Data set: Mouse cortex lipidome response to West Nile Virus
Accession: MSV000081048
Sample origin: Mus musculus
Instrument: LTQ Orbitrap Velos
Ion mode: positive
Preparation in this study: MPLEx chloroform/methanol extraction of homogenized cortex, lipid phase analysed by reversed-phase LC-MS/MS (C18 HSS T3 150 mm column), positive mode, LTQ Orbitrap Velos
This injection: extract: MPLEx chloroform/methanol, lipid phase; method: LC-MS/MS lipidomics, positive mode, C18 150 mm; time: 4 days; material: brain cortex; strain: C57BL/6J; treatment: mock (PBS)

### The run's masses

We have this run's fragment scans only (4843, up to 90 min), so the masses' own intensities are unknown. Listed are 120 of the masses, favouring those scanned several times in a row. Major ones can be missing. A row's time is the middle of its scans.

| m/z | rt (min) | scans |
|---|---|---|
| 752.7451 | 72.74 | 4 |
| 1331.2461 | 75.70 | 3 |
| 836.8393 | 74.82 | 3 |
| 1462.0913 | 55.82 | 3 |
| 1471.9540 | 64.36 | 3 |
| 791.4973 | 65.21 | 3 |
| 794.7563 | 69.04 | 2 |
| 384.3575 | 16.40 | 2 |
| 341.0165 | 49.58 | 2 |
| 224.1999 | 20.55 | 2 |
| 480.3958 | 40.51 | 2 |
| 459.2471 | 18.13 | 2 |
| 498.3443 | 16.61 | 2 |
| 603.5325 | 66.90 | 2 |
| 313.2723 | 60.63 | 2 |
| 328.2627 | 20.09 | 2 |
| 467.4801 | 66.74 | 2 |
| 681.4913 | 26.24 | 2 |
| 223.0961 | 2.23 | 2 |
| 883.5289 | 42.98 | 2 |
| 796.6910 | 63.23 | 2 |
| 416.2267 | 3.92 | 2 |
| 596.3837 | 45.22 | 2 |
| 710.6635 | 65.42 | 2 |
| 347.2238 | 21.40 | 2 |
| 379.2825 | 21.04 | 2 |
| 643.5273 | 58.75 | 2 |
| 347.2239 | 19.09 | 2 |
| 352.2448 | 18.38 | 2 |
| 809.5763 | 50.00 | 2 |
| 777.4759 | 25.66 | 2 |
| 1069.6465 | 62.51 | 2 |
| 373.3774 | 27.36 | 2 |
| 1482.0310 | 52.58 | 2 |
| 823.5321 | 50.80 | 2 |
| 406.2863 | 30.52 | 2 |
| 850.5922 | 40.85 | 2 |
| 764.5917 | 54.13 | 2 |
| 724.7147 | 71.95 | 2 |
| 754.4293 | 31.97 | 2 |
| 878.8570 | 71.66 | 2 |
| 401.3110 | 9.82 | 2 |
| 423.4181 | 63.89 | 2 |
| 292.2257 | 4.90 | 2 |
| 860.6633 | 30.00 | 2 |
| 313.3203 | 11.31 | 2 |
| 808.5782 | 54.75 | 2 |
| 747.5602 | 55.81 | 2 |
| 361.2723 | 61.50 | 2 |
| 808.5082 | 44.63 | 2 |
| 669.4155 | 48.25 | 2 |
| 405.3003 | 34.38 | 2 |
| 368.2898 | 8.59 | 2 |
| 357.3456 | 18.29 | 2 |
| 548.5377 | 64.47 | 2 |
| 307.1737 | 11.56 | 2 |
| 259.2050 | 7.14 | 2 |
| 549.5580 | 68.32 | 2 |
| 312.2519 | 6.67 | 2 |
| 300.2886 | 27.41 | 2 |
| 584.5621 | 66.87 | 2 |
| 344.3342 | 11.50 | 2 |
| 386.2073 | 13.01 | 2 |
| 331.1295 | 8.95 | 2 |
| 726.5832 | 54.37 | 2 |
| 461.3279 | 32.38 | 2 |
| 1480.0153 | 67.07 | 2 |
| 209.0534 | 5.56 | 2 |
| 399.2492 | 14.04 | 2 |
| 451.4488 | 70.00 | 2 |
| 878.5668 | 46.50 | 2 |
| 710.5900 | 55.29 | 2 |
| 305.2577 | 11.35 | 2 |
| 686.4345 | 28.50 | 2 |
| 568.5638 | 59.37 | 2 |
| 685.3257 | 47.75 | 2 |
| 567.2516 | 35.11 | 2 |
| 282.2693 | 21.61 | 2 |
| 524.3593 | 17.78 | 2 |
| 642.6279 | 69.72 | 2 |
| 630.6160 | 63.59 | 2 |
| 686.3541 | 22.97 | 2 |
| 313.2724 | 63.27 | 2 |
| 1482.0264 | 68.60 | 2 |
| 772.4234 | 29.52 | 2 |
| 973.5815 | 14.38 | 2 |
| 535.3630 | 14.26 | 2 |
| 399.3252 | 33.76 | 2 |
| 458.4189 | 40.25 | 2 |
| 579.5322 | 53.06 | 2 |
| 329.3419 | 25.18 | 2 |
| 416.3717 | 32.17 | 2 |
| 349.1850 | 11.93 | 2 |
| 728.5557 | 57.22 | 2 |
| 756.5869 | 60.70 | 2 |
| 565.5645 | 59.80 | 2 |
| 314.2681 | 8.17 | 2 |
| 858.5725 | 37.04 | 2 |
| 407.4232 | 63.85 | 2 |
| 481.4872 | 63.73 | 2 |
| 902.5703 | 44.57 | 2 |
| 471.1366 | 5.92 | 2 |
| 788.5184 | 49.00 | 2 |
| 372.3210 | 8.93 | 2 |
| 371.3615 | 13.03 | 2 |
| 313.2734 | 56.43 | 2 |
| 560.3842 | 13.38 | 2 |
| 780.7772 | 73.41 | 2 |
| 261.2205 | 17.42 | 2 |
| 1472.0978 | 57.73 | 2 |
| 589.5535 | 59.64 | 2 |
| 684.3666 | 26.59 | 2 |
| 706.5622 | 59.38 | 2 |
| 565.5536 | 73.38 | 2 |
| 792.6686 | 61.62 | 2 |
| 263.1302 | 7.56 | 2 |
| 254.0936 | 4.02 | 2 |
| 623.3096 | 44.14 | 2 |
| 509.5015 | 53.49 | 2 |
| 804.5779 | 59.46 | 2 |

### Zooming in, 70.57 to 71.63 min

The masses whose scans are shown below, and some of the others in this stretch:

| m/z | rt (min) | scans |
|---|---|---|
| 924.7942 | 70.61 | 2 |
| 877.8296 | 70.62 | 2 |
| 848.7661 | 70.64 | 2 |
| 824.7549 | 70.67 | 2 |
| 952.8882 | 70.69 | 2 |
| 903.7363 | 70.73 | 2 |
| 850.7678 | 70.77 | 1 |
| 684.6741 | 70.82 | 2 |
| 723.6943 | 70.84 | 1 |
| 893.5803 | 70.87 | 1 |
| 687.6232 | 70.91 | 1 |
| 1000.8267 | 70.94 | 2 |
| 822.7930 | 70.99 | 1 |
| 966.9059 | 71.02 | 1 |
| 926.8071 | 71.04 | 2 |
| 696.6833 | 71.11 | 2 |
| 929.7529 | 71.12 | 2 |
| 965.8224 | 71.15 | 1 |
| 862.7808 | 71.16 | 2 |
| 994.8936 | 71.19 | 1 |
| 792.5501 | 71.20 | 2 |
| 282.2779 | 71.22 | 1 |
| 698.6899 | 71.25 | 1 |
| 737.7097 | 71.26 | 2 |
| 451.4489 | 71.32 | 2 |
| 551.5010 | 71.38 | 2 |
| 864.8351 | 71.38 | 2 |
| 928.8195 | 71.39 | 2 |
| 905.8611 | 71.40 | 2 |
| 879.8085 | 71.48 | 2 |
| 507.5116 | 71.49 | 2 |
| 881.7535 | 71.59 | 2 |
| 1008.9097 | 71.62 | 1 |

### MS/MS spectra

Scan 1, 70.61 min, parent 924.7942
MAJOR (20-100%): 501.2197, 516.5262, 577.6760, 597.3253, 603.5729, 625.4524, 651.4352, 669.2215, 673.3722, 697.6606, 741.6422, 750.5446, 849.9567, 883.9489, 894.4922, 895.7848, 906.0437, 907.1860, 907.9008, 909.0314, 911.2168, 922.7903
The ion is C59H106NO6+. A better scan would help confirm this.

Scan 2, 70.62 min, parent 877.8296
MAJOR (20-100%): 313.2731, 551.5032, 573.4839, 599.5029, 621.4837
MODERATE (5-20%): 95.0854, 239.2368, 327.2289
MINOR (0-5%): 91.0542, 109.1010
Best ion formula, uncertain: C55H109N2O5+. Another ion of the same compound would help confirm this.

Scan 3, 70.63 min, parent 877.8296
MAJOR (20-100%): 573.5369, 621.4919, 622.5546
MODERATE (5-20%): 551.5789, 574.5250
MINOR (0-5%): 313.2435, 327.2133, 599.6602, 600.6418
Best ion formula, uncertain: C55H109N2O5+. Another ion of the same compound would help confirm this.

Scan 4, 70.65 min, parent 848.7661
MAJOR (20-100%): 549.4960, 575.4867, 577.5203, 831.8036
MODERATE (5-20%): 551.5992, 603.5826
Best ion formula, uncertain: C53H102NO6+.

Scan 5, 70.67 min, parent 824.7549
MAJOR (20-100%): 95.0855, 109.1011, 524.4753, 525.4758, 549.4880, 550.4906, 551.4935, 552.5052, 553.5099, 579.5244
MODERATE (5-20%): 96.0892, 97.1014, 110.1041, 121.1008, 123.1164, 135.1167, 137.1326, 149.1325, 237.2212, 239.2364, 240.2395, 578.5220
Low-mass fragments fit 149.1325 C11H17+, 137.1326 C10H17+, 135.1167 C10H15+, 123.1164 C9H15+, 121.1008 C9H13+, 109.1011 C8H13+, 97.1014 C7H13+, 95.0855 C7H11+. Formula: undetermined. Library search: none.

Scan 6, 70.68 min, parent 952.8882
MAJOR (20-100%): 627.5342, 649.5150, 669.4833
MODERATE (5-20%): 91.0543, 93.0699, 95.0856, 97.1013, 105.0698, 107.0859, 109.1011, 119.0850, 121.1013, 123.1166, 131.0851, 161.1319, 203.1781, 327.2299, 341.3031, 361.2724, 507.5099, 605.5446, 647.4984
Low-mass fragments fit 161.1319 C12H17+, 131.0851 C10H11+, 123.1166 C9H15+, 121.1013 C9H13+, 119.0850 C9H11+, 109.1011 C8H13+, 107.0859 C8H11+, 105.0698 C8H9+, 97.1013 C7H13+, 95.0856 C7H11+, 93.0699 C7H9+, 91.0543 C7H7+. Formula: undetermined. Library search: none.

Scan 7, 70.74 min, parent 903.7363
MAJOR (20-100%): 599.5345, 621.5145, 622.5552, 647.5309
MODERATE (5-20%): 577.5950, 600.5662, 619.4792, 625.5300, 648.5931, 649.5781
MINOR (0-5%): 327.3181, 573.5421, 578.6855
The ion is C57H100NaO6+. A better scan would help confirm this.

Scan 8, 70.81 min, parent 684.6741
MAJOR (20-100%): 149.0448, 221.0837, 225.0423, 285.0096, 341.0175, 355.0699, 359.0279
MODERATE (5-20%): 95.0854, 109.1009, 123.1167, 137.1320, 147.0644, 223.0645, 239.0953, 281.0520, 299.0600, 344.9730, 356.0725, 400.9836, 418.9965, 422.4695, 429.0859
Low-mass fragments fit 137.1320 C10H17+, 123.1167 C9H15+, 109.1009 C8H13+, 95.0854 C7H11+. Formula: undetermined. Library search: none.

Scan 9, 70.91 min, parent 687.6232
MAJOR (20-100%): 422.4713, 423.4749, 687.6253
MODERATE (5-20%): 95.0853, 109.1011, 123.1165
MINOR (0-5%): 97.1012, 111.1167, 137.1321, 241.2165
Best ion formula, uncertain: C43H84NaO4+. Another ion of the same compound would help confirm this.

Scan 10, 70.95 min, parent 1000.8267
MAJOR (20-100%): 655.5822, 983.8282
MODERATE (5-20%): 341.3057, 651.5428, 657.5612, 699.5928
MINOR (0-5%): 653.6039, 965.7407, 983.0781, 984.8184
Best ion formula, uncertain: C65H110NO6+.
Fragment ions:
  341.3057 = C21H41O3+
  651.5428 = C39H73NO6+•
  655.5822 = C47H75O+
  657.5612 = C46H73O2+
  699.5928 = C45H79O5+
  983.8282 = C65H109NO5+•

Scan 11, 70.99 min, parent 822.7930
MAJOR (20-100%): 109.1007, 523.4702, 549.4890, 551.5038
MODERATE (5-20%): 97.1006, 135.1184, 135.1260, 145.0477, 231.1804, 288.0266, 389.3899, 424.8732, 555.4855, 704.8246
Low-mass fragments fit 109.1007 C8H13+, 97.1006 C7H13+. Formula: undetermined. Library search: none.

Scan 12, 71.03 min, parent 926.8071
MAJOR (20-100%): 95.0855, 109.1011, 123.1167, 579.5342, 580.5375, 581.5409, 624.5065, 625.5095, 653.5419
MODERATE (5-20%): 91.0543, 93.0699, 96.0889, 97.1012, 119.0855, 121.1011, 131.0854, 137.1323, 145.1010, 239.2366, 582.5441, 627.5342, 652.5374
Best ion formula, uncertain: C59H106NO6+. The selected precursor is its M+2 isotope peak.

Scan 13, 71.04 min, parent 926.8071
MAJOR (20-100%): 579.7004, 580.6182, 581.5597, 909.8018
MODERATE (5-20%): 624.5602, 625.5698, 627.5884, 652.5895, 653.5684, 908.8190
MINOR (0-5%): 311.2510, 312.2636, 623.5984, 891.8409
Best ion formula, uncertain: C59H106NO6+. The selected precursor is its M+2 isotope peak.

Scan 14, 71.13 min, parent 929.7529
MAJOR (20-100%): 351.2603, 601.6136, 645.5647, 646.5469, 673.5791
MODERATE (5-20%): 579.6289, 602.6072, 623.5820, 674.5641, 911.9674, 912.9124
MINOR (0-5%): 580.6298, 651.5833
The ion is C59H102NaO6+. A better scan would help confirm this.

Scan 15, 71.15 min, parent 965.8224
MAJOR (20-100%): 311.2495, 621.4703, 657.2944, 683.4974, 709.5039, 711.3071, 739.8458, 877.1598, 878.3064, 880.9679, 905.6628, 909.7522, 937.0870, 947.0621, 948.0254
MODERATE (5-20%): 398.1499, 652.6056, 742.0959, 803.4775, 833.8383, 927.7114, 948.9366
Best ion formula, uncertain: C61H109N2O6+. Another ion of the same compound would help confirm this.

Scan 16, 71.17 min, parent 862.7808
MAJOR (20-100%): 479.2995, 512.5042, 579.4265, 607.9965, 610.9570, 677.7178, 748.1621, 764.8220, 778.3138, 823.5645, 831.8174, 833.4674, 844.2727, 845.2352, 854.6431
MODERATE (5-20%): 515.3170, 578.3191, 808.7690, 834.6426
Best ion formula, uncertain: C54H104NO6+. A better scan would help confirm this.

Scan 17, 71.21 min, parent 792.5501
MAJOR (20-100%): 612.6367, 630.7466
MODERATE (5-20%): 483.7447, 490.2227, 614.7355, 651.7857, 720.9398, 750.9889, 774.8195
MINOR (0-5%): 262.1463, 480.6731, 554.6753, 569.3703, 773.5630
The ion is C45H79NO8P+. A better scan would help confirm this. Some main peaks are unassigned, so the spectrum may be mixed.

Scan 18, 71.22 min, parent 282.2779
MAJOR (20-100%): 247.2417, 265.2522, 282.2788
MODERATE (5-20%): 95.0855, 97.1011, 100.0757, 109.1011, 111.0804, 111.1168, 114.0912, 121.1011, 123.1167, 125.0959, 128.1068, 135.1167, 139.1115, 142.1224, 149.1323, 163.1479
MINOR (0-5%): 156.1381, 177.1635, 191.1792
Tentatively the lipid FA 18:1 amide (C18H35NO, [M+H]+).
Fragment ions:
  95.0855 = C7H11+
  97.1011 = C7H13+
  100.0757 = C5H10NO+
  109.1011 = C8H13+
  111.0804 = C7H11O+
  111.1168 = C8H15+
  114.0912 = C6H12NO+
  121.1011 = C9H13+
  123.1167 = C9H15+
  125.0959 = C8H13O+
  128.1068 = C7H14NO+
  135.1167 = C10H15+
  139.1115 = C9H15O+
  142.1224 = C8H16NO+
  149.1323 = C11H17+
  156.1381 = C9H18NO+
  247.2417 = C18H31+ (loss of H2O + NH3)
  265.2522 = C18H33O+ (loss of NH3)
  282.2788 = C18H36NO+ precursor

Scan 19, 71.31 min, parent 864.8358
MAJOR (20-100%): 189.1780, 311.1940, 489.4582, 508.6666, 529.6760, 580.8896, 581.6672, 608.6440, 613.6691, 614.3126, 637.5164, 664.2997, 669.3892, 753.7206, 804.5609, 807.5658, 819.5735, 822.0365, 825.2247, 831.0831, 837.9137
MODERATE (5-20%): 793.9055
Best ion formula, uncertain: C55H110NO5+. A better scan would help confirm this.

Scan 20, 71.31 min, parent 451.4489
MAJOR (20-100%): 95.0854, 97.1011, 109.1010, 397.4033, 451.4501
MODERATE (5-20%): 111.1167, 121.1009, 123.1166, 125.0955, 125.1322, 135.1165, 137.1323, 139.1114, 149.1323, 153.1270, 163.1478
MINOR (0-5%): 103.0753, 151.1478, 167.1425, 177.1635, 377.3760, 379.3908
Best ion formula, uncertain: C30H59O2+. A better scan would help confirm this.
Fragment ions:
  95.0854 = C7H11+
  97.1011 = C7H13+
  103.0753 = C5H11O2+
  109.1010 = C8H13+
  111.1167 = C8H15+
  121.1009 = C9H13+
  123.1166 = C9H15+
  125.0955 = C8H13O+
  125.1322 = C9H17+
  135.1165 = C10H15+
  137.1323 = C10H17+
  139.1114 = C9H15O+
  149.1323 = C11H17+
  151.1478 = C11H19+
  153.1270 = C10H17O+
  163.1478 = C12H19+
  167.1425 = C11H19O+
  177.1635 = C13H21+
  377.3760 = C26H49O+ (loss of C4H10O)
  397.4033 = C26H53O2+ (loss of C4H6)
  451.4501 = C30H59O2+ precursor

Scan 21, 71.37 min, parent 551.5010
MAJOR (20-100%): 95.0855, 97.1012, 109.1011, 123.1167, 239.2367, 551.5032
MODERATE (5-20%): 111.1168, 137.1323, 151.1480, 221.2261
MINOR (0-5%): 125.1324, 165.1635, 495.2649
The ion is C35H67O4+. Likely class: Glycerolipids.
Fragment ions:
  95.0855 = C7H11+
  97.1012 = C7H13+
  109.1011 = C8H13+
  111.1168 = C8H15+
  123.1167 = C9H15+
  125.1324 = C9H17+
  137.1323 = C10H17+
  151.1480 = C11H19+
  165.1635 = C12H21+
  221.2261 = C16H29+
  239.2367 = C16H31O+
  551.5032 = C35H67O4+ precursor

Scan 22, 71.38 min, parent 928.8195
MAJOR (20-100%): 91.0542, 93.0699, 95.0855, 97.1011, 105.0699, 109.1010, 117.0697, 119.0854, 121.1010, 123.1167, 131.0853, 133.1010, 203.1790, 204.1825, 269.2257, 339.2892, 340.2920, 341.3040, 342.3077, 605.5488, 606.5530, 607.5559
Best ion formula, uncertain: C59H108NO6+. The selected precursor is its M+2 isotope peak.

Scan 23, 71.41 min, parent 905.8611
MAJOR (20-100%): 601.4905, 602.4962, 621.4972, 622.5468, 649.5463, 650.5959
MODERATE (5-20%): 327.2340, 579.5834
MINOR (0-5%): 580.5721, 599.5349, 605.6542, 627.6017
Best ion formula, uncertain: C57H113N2O5+. Another ion of the same compound would help confirm this.

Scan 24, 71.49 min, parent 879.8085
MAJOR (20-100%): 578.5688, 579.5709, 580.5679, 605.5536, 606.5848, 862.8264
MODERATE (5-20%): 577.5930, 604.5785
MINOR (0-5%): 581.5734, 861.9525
Best ion formula, uncertain: C54H107N2O6+. A better scan would help confirm this.
Fragment ions:
  577.5930 = C39H77O2+
  579.5709 = C38H75O3+
  580.5679 = C37H74NO3+

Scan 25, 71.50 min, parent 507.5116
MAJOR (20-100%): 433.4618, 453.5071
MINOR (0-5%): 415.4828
Best ion formula, uncertain: C34H67O2+. A better scan would help confirm this.

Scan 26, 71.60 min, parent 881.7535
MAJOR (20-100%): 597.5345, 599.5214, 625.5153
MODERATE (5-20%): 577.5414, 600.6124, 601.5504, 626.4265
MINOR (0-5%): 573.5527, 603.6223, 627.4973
Ion C55H102NaO6+, likely [M+Na]+ of C55H102O6; structure open. Likely class: Glycerolipids. A better scan would help confirm this.
Fragment ions:
  599.5214 = C36H71O6+
  601.5504 = C38H74NaO3+
  625.5153 = C39H70NaO4+

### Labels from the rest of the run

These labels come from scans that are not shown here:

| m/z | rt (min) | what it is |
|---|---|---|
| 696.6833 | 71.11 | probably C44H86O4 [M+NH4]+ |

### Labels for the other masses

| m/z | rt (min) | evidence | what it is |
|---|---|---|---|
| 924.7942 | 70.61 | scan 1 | probably C59H106NO6+ |
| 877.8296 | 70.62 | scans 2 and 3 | tentatively C55H109N2O5+ |
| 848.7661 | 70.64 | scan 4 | tentatively C53H102NO6+ |
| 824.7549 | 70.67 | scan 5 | unassigned |
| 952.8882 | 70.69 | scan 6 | unassigned |
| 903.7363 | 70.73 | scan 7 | probably C57H100NaO6+ |
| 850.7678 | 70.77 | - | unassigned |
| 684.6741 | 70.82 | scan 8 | unassigned |
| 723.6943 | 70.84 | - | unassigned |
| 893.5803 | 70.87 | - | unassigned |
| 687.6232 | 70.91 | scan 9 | tentatively C43H84NaO4+ |
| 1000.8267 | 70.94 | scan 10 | tentatively C65H110NO6+ |
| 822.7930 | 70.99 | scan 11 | unassigned |
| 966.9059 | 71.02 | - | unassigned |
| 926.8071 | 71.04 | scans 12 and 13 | perhaps an isotope peak of C59H106NO6+ |
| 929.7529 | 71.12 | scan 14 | probably C59H102NaO6+ |
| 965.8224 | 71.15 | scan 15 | tentatively C61H109N2O6+ |
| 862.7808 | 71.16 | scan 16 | tentatively C54H104NO6+ |
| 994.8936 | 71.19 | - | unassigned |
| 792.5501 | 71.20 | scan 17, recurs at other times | probably C45H79NO8P+ (the spectrum may be mixed) (perhaps background, or a peak's tail) |
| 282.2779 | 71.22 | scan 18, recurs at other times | tentatively FA 18:1 amide, C18H35NO [M+H]+, usually a lab contaminant (perhaps background, or a peak's tail) |
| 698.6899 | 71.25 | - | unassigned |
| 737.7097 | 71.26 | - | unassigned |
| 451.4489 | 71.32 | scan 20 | tentatively C30H59O2+ |
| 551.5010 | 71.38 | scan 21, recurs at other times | C35H67O4+ (perhaps background, or a peak's tail) |
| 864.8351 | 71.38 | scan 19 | tentatively C55H110NO5+ |
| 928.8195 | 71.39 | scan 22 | perhaps an isotope peak of C59H108NO6+ |
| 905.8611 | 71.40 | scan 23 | tentatively C57H113N2O5+ |
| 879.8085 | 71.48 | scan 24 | tentatively C54H107N2O6+ |
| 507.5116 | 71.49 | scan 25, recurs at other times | tentatively C34H67O2+ (perhaps background, or a peak's tail) |
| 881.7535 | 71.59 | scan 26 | probably C55H102O6 [M+Na]+ |
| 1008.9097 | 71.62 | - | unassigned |